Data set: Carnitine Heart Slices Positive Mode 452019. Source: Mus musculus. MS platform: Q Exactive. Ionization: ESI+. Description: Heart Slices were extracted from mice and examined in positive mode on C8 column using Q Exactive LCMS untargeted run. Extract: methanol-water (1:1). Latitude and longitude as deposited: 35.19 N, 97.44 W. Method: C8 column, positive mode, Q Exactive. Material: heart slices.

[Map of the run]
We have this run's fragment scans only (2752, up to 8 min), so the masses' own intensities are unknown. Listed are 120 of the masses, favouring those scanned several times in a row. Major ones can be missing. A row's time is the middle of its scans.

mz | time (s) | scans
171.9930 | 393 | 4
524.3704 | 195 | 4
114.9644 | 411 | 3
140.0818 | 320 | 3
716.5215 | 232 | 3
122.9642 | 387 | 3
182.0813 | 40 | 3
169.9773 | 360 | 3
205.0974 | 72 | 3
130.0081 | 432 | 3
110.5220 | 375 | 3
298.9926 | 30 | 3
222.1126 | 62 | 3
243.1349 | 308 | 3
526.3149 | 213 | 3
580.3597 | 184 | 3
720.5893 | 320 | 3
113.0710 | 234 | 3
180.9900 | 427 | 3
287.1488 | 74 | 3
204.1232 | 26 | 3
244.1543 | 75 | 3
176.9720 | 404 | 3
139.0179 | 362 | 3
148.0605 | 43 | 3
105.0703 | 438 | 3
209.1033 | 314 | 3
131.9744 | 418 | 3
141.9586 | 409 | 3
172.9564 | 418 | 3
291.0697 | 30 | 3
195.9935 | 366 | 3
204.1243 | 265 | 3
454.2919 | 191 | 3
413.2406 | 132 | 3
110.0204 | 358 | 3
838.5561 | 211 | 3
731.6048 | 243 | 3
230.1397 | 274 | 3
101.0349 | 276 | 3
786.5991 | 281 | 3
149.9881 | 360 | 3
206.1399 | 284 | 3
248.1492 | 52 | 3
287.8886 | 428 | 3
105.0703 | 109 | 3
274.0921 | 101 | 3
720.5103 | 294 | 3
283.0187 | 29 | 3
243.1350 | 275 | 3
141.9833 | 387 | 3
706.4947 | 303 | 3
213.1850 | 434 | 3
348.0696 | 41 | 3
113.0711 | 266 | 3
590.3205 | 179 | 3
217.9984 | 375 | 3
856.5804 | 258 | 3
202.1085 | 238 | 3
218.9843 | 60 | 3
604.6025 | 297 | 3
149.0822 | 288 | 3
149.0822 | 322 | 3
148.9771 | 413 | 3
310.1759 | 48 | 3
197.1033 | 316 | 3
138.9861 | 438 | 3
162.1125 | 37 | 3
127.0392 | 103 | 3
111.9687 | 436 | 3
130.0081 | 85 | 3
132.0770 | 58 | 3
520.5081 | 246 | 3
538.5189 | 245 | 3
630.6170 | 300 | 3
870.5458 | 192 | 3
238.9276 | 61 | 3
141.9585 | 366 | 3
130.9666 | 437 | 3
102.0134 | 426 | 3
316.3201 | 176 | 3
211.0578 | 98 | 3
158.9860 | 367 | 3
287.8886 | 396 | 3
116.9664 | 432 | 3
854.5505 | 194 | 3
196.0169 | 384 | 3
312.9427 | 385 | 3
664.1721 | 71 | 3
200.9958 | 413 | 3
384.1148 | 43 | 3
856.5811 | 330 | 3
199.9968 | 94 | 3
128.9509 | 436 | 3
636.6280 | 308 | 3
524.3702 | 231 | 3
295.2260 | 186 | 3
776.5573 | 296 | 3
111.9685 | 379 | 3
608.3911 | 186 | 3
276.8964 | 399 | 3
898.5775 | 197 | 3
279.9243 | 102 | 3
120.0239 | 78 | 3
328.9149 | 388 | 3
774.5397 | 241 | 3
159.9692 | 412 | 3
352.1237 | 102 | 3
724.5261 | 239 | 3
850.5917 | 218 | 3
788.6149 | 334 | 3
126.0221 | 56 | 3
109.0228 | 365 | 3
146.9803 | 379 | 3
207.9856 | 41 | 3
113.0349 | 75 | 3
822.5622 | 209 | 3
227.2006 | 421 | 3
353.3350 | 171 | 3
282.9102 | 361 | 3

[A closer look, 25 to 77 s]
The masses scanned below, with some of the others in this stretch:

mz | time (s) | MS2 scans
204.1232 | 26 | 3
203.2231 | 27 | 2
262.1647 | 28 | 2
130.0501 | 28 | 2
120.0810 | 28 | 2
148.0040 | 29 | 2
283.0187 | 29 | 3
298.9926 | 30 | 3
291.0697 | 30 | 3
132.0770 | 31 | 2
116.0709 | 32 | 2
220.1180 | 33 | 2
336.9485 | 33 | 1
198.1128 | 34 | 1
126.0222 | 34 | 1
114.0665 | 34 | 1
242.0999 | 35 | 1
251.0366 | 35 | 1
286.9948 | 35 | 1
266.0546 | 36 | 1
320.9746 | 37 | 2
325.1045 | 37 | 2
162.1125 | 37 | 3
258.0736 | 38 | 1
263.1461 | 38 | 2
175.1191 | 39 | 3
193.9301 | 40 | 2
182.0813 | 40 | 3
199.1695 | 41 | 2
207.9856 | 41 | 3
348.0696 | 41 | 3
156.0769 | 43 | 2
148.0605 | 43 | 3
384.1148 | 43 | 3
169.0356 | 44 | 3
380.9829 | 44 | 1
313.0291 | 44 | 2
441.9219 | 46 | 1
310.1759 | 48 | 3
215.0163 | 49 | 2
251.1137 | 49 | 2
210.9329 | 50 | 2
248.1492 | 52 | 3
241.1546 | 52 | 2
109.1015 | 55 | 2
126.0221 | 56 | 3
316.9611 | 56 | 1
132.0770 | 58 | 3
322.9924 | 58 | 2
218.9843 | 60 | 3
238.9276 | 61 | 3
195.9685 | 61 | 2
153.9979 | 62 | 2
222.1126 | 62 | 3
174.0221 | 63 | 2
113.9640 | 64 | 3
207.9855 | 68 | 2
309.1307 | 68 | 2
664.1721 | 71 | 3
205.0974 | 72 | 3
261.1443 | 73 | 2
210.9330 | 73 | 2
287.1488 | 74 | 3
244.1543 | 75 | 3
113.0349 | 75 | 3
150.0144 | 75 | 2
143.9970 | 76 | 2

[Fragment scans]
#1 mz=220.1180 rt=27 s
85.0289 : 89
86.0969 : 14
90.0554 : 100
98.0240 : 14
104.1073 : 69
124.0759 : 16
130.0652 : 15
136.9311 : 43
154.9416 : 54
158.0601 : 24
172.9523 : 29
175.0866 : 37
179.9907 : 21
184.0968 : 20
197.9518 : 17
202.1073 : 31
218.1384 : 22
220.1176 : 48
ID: Tentatively pantothenic acid, CC(C)(CO)C(O)C(=O)NCCC(=O)O (C9H17NO5, [M+H]+). (p = 0.64). Likely class: Organooxygen compounds.
Possible structures for C9H17NO5 [M+H]+ (probability): 0.64 pantothenic acid, CC(C)(CO)C(O)C(=O)NCCC(=O)O; 0.08 CC(C)(CO)C(O)C(=O)OCCC(N)=O; 0.06 3-[(2,4-dihydroxy-4-methylpentanoyl)amino]propanoic acid, CC(C)(O)CC(O)C(=O)NCCC(=O)O; 0.03 3-[(3,5-dihydroxy-3-methylpentanoyl)amino]propanoic acid, CC(O)(CCO)CC(=O)NCCC(=O)O; 0.19 none of these
Annotated peaks: m/z 85.0289 C4H5O2+ (loss of C5H13NO3); m/z 86.0969 C5H12N+ (loss of C4H6O5); m/z 90.0554 C3H8NO2+ (loss of C6H10O3); m/z 98.0240 C4H4NO2+; m/z 104.1073 C5H14NO+ (loss of C4H4O4); m/z 124.0759 C7H10NO+; m/z 130.0652 C9H8N+; m/z 184.0968 C9H14NO3+ (loss of 2 H2O); m/z 202.1073 C9H16NO4+ (loss of H2O); m/z 220.1176 C9H18NO5+ (precursor)

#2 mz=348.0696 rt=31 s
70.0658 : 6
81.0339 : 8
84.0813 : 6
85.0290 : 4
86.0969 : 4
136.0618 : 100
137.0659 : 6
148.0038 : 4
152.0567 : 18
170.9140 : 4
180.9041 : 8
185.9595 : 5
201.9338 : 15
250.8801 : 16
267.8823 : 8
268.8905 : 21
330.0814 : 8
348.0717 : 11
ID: Likely 3'-AMP, Nc1ncnc2c1ncn2C1OC(CO)C(OP(=O)(O)O)C1O or a close isomer (C10H14N5O7P, [M+H]+). (p = 0.86).
Annotated peaks: m/z 70.0658 C4H8N+; m/z 81.0339 C5H5O+; m/z 84.0813 C5H10N+; m/z 85.0290 C4H5O2+; m/z 348.0717 C10H15N5O7P+ (precursor)

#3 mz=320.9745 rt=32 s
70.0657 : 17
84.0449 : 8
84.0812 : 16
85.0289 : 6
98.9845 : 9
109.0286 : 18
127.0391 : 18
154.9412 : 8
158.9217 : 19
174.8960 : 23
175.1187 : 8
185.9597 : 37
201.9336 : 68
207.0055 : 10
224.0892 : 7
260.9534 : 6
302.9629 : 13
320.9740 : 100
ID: Reads as inorganic or metal-containing ion. (p = 0.80)

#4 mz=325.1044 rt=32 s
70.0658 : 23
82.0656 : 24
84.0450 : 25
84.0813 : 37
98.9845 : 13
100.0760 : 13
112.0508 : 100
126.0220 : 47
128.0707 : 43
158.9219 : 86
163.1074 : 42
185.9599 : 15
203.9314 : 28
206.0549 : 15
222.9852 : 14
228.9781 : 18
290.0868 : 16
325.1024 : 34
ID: Fragments with one fitting formula: 163.1074 C6H15N2O3+, 112.0508 C4H6N3O+, 100.0760 C5H10NO+, 84.0813 C5H10N+, 84.0450 C4H6NO+, 82.0656 C5H8N+, 70.0658 C4H8N+. Often a marker: 84.0813 (lysine or pipecolate immonium), 84.0450 (glutamate or glutamine fragment), 70.0658 (proline immonium); isomers are possible. No confident formula. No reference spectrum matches.

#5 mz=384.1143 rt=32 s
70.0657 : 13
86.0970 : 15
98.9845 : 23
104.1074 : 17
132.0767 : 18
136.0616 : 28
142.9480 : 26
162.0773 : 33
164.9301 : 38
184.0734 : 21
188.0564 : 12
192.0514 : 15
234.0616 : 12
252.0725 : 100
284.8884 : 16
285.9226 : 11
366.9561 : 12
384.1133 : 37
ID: Tentatively S-N6-succinyladenosine, O=C(O)CC(Nc1ncnc2c1ncn2C1OC(CO)C(O)C1O)C(=O)O (C14H17N5O8, [M+H]+). (p = 0.53). Likely class: Purine nucleosides.
Possible structures for C14H17N5O8 [M+H]+ (probability): 0.53 S-N6-succinyladenosine, O=C(O)CC(Nc1ncnc2c1ncn2C1OC(CO)C(O)C1O)C(=O)O; 0.03 O=C(O)CN(CC(=O)O)c1ncnc2c1ncn2C1OC(CO)C(O)C1O; 0.44 none of these
Annotated peaks: m/z 70.0657 C4H8N+; m/z 86.0970 C5H12N+; m/z 132.0767 C4H10N3O2+; m/z 234.0616 C8H12NO7+ (loss of C6H6N4O); m/z 384.1133 C14H18N5O8+ (precursor)

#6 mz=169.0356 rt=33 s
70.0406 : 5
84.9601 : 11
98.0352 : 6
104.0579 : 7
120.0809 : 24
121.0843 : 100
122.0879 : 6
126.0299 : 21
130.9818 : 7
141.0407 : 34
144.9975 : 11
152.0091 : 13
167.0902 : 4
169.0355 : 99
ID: Tentative composition C5H5N4O3+.

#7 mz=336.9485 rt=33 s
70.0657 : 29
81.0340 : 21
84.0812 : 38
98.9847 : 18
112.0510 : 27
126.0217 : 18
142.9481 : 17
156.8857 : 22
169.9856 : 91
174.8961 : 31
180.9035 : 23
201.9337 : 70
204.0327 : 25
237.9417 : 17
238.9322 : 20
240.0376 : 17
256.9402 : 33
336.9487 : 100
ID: Precursor loses C6H10O5 to 174.8961, C6H12O6 to 156.8857. Fragments with one fitting formula: 112.0510 C4H6N3O+, 84.0812 C5H10N+, 81.0340 C5H5O+, 70.0657 C4H8N+. Often a marker: 84.0812 (lysine or pipecolate immonium), 70.0657 (proline immonium); isomers are possible. No confident formula. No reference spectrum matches.

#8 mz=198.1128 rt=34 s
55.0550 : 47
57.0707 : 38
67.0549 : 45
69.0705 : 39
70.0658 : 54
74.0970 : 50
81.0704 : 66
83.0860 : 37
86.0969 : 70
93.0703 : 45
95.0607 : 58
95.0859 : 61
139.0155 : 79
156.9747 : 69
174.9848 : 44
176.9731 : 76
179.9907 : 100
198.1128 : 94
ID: Ion formula C10H16NO3+; adduct and structure open. A better scan would help confirm this. (p = 0.93).
Annotated peaks: m/z 55.0550 C4H7+ (loss of C6H9NO3); m/z 57.0707 C4H9+ (loss of C6H7NO3); m/z 67.0549 C5H7+ (loss of C5H9NO3); m/z 69.0705 C5H9+ (loss of C5H7NO3); m/z 81.0704 C6H9+ (loss of C4H7NO3); m/z 83.0860 C6H11+ (loss of C4H5NO3); m/z 93.0703 C7H9+ (loss of C3H7NO3); m/z 95.0859 C7H11+ (loss of C3H5NO3); m/z 198.1128 C10H16NO3+ (precursor)

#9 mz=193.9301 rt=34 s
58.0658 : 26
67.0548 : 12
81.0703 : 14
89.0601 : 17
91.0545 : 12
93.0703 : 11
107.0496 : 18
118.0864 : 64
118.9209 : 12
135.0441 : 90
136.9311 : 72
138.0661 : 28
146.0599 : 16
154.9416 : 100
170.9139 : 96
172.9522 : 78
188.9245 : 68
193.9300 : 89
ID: Likely iron adduct ion: FeC3H5NO3Cl+. A better scan would help confirm this. (p = 0.80)

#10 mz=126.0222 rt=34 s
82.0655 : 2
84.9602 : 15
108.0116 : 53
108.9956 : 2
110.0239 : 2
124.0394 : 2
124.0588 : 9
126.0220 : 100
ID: C2H7NO3S, seen as [M+H]+; assigned to Taurine, NCCS(=O)(=O)O. (p = 0.92). Likely class: Organic sulfonic acids and derivatives.
Possible structures for C2H7NO3S [M+H]+ (probability): 0.92 Taurine, NCCS(=O)(=O)O; 0.08 none of these
Annotated peaks: m/z 108.0116 C2H6NO2S+ (loss of H2O); m/z 108.9956 C2H5O3S+ (loss of NH3); m/z 126.0220 C2H8NO3S+ (precursor)

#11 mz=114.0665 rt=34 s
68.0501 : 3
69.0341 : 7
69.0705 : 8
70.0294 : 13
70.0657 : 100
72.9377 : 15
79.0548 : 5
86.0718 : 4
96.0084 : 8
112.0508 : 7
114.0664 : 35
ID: Tentative composition C4H8N3O+.

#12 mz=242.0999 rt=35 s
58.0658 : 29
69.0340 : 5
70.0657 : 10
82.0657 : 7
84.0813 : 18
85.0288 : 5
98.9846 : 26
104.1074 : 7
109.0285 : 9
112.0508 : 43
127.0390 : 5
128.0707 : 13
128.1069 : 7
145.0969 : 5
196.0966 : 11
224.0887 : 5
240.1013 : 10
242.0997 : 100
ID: Comes out with scan 1, and the two masses fit one molecule, C9H17NO5, as [M+H]+ there and [M+Na]+ here. So this ion is probably C9H17NNaO5+.
Annotated peaks: m/z 58.0658 C3H8N+ (loss of C6H9NaO5); m/z 69.0340 C4H5O+ (loss of C5H12NNaO4); m/z 70.0657 C4H8N+ (loss of C5H9NaO5); m/z 82.0657 C5H8N+ (loss of C4H9NaO5); m/z 84.0813 C5H10N+ (loss of C4H7NaO5); m/z 85.0288 C4H5O2+ (loss of C5H12NNaO3); m/z 104.1074 C5H14NO+ (loss of C4H3NaO4); m/z 109.0285 C6H5O2+; m/z 127.0390 C6H7O3+; m/z 128.0707 C6H10NO2+ (loss of C3H7NaO3); m/z 128.1069 C7H14NO+ (loss of C2H3NaO4); m/z 242.0997 C9H17NNaO5+ (precursor)

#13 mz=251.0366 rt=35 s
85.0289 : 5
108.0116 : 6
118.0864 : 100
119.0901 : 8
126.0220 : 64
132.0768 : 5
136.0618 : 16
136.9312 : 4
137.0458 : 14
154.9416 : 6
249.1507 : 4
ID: Appears at about the same time as scan 10, and the two masses fit one molecule, C2H7NO3S, as [M+H]+ there and [2M+H]+ here. So this ion is probably C4H15N2O6S2+.

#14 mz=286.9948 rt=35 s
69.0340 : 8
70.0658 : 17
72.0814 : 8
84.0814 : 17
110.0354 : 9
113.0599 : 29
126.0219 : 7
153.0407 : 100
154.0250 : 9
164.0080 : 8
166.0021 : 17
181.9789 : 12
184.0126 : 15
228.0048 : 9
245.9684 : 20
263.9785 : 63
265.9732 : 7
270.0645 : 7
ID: Fragments with one fitting formula: 110.0354 C4H4N3O+, 84.0814 C5H10N+, 72.0814 C4H10N+, 70.0658 C4H8N+, 69.0340 C4H5O+. Often a marker: 84.0814 (lysine or pipecolate immonium), 70.0658 (proline immonium); isomers are possible. No confident formula. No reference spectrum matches.

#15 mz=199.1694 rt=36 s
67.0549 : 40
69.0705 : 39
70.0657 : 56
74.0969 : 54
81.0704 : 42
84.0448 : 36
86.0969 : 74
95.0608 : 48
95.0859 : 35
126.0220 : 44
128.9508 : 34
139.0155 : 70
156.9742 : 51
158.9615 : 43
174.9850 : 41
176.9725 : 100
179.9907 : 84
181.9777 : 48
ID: Fragments with one fitting formula: 95.0859 C7H11+, 81.0704 C6H9+, 69.0705 C5H9+, 67.0549 C5H7+. No confident formula. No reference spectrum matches.

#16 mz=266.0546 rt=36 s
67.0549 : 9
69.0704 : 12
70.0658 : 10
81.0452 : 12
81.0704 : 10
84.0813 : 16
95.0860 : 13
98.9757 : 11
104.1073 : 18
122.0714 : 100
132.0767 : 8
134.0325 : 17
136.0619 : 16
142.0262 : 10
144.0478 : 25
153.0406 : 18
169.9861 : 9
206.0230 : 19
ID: Fragments with one fitting formula: 122.0714 C6H8N3+, 84.0813 C5H10N+, 81.0452 C4H5N2+, 70.0658 C4H8N+. Often a marker: 84.0813 (lysine or pipecolate immonium); isomers are possible. No confident formula. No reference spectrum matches.

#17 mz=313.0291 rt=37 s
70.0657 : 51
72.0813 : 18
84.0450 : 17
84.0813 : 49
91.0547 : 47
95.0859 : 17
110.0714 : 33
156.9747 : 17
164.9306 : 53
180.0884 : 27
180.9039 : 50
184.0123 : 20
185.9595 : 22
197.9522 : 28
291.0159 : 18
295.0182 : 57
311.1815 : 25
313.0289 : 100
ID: Fragments with one fitting formula: 110.0714 C5H8N3+, 95.0859 C7H11+, 91.0547 C7H7+, 84.0813 C5H10N+, 84.0450 C4H6NO+, 72.0813 C4H10N+, 70.0657 C4H8N+. Often a marker: 110.0714 (histidine immonium), 91.0547 (benzyl or tropylium), 84.0813 (lysine or pipecolate immonium); isomers are possible. No confident formula. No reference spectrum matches.

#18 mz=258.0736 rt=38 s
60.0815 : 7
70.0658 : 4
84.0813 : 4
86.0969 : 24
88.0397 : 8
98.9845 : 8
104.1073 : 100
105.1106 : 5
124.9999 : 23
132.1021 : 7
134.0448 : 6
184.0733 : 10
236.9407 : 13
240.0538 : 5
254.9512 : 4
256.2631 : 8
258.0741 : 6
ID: Appears at about the same time as scan 1, and the two masses fit one molecule, C9H17NO5, as [M+H]+ there and [M+K]+ here. [M+K]+ of C9H17NO5, probably pantothenic acid, CC(C)(CO)C(O)C(=O)NCCC(=O)O. Another ion of the same compound would help confirm this. (p = 0.79).
Annotated peaks: m/z 60.0815 C3H10N+ (loss of C6H7KO5); m/z 84.0813 C5H10N+ (loss of C4H7KO5); m/z 86.0969 C5H12N+ (loss of C4H5KO5); m/z 88.0397 C3H6NO2+ (loss of C6H11KO3); m/z 98.9845 C2H4KO2+ (loss of C7H13NO3); m/z 104.1073 C5H14NO+ (loss of C4H3KO4); m/z 124.9999 C4H6KO2+ (loss of C5H11NO3); m/z 132.1021 C6H14NO2+ (loss of C3H3KO3); m/z 134.0448 C4H8NO4+ (loss of C5H9KO); m/z 258.0741 C9H17KNO5+ (precursor)

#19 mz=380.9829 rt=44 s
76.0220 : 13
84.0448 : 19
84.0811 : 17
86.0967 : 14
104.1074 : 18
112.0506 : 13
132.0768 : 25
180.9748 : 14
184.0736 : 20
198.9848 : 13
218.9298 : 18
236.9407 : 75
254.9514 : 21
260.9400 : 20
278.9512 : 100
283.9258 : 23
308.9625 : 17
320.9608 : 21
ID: Reads as inorganic or metal-containing ion. (p = 0.65)

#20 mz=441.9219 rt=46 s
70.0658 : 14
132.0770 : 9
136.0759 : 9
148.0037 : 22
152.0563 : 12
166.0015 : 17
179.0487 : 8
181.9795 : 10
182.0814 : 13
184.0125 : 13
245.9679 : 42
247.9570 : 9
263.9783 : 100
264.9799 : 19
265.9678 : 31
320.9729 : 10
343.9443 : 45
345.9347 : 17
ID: Reads as inorganic or metal-containing ion. (p = 0.80)

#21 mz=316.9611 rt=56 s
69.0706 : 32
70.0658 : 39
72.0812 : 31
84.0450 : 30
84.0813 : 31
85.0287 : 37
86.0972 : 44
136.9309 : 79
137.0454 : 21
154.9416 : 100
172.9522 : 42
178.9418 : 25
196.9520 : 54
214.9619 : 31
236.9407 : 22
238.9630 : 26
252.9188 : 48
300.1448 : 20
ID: Fragments with one fitting formula: 86.0972 C5H12N+, 85.0287 C4H5O2+, 84.0813 C5H10N+, 84.0450 C4H6NO+, 72.0812 C4H10N+, 70.0658 C4H8N+, 69.0706 C5H9+. Often a marker: 86.0972 (leucine or isoleucine immonium), 84.0813 (lysine or pipecolate immonium), 84.0450 (glutamate or glutamine fragment); isomers are possible. No confident formula. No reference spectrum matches.

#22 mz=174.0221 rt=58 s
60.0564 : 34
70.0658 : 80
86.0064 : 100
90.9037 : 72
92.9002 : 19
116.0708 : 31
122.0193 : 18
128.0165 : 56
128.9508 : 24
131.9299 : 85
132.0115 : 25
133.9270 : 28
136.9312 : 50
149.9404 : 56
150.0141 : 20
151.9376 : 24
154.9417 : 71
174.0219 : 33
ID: Tentative composition C6H8NO3S+. A better scan would help confirm this. Much of the strong signal is not assigned to this ion.

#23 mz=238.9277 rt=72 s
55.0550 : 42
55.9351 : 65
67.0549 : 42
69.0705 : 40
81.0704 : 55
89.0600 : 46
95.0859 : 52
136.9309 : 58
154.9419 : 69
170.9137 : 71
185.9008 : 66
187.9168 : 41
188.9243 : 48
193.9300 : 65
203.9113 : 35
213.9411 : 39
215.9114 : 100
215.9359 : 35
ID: Reads as inorganic or metal-containing ion. (p = 0.80)

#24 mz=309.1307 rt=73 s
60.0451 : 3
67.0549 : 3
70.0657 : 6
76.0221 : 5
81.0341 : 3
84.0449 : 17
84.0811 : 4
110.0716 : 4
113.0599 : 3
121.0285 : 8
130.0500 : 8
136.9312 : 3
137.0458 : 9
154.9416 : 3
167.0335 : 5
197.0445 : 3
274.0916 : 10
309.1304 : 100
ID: Tentative composition C11H21N2O8+. (p = 0.80).
Possible structures (probability): 0.09 5-N-Acetyl-2-deoxy-2,3-didehydro-neuraminic acid, CC(=O)NC1C(O)C=C(C(=O)O)OC1C(O)C(O)CO as [M+NH4]+; 0.07 CC(=O)NC1C(O)CC(O)(C(=O)O)OC1C(O)C(O)CN as [M+H]+; 0.84 none of these
Annotated peaks: m/z 60.0451 C2H6NO+; m/z 67.0549 C5H7+; m/z 70.0657 C4H8N+; m/z 81.0341 C5H5O+; m/z 84.0449 C4H6NO+; m/z 84.0811 C5H10N+; m/z 113.0599 C6H9O2+ (loss of C5H12N2O6); m/z 121.0285 C7H5O2+; m/z 130.0500 C5H8NO3+ (loss of C6H13NO5); m/z 137.0458 C4H9O5+ (loss of C7H12N2O3); m/z 167.0335 C8H7O4+; m/z 197.0445 C9H9O5+; m/z 274.0916 C11H16NO7+ (loss of H2O + NH3); m/z 309.1304 C11H21N2O8+ (precursor)

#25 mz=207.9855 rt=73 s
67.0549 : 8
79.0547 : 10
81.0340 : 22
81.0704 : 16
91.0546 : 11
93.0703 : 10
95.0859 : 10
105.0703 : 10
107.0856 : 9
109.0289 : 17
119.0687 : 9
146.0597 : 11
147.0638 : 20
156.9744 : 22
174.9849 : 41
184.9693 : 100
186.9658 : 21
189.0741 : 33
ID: No confident formula. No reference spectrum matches.

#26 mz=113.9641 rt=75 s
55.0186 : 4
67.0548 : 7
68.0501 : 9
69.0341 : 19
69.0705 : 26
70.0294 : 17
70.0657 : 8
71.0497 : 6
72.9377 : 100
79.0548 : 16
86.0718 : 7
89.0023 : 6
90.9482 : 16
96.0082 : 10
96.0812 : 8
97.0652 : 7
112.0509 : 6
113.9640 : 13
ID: Likely iron adduct ion: FeC2H4NO+. A better scan would help confirm this. (p = 0.94)

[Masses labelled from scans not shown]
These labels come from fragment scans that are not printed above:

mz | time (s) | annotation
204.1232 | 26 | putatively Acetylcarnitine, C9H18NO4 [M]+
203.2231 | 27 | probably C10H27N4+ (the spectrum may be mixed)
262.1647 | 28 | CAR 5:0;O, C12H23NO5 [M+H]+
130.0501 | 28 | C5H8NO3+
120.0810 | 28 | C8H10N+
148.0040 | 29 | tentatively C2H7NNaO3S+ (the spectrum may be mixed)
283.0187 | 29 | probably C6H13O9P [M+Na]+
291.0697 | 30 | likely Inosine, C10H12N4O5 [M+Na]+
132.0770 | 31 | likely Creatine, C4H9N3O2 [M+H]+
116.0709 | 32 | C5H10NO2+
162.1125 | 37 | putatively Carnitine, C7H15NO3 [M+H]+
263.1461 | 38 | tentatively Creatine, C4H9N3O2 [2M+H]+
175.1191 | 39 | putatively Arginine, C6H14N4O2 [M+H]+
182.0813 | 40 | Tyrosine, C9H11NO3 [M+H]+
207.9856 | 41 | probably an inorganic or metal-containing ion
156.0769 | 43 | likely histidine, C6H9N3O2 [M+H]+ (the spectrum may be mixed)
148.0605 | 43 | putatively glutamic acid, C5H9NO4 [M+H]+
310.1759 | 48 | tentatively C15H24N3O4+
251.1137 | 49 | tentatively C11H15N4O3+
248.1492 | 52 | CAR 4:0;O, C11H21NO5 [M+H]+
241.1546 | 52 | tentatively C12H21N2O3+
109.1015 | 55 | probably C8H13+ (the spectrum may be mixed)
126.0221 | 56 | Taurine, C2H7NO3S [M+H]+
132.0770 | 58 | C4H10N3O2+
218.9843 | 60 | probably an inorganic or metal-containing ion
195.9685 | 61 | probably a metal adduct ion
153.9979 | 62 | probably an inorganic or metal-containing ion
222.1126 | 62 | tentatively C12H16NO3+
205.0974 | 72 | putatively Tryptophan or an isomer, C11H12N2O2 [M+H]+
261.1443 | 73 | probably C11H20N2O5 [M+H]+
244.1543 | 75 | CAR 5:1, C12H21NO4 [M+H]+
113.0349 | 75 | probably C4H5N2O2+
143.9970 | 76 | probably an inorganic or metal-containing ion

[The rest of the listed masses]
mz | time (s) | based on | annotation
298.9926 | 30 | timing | probably [M+K]+ of the molecule that gives 283.0187 (C6H13O9P)
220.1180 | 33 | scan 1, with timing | probably [M+H]+ of the molecule that gives 258.0736 (likely pantothenic acid)
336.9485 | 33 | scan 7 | unknown
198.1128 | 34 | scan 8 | probably C10H16NO3+
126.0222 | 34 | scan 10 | Taurine, C2H7NO3S [M+H]+
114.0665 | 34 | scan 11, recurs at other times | tentatively C4H8N3O+ (perhaps background, or a peak's tail)
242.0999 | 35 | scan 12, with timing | probably [M+Na]+ of the molecule that gives 258.0736 (likely pantothenic acid)
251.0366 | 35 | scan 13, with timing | probably [2M+H]+ of the molecule that gives 126.0222 (Taurine)
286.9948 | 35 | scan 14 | unknown
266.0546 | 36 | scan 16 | unknown
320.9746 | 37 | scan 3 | probably an inorganic or metal-containing ion
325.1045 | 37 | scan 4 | unknown
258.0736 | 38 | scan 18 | likely pantothenic acid, C9H17NO5 [M+K]+
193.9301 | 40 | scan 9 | probably an iron adduct ion
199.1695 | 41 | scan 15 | unknown
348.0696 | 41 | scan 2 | likely 3'-AMP or an isomer, C10H14N5O7P [M+H]+
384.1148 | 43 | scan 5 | tentatively S-N6-succinyladenosine, C14H17N5O8 [M+H]+
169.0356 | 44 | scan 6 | tentatively C5H5N4O3+
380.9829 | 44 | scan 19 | probably an inorganic or metal-containing ion
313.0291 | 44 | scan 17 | unknown
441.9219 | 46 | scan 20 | probably an inorganic or metal-containing ion
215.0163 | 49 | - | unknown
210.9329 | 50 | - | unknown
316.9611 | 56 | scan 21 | unknown
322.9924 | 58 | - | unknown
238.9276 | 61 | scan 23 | probably an inorganic or metal-containing ion
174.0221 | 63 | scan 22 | tentatively C6H8NO3S+ (the spectrum may be mixed)
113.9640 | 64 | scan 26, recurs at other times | probably an iron adduct ion (perhaps background, or a peak's tail)
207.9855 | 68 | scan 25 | unknown
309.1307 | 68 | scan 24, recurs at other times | tentatively C11H21N2O8+ (perhaps background, or a peak's tail)
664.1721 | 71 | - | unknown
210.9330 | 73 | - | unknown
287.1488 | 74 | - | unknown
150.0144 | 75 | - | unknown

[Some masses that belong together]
- At 29 s, 2 masses probably come from one molecule, C6H13O9P: 283.0187 [M+Na]+ and 298.9926 [M+K]+.
- At 34 s, 2 masses probably come from one molecule, Taurine (C2H7NO3S): 126.0222 [M+H]+ and 251.0366 [2M+H]+.
- At 38 s, 3 masses probably come from one molecule, likely pantothenic acid (C9H17NO5): 258.0736 [M+K]+, 220.1180 [M+H]+ and 242.0999 [M+Na]+.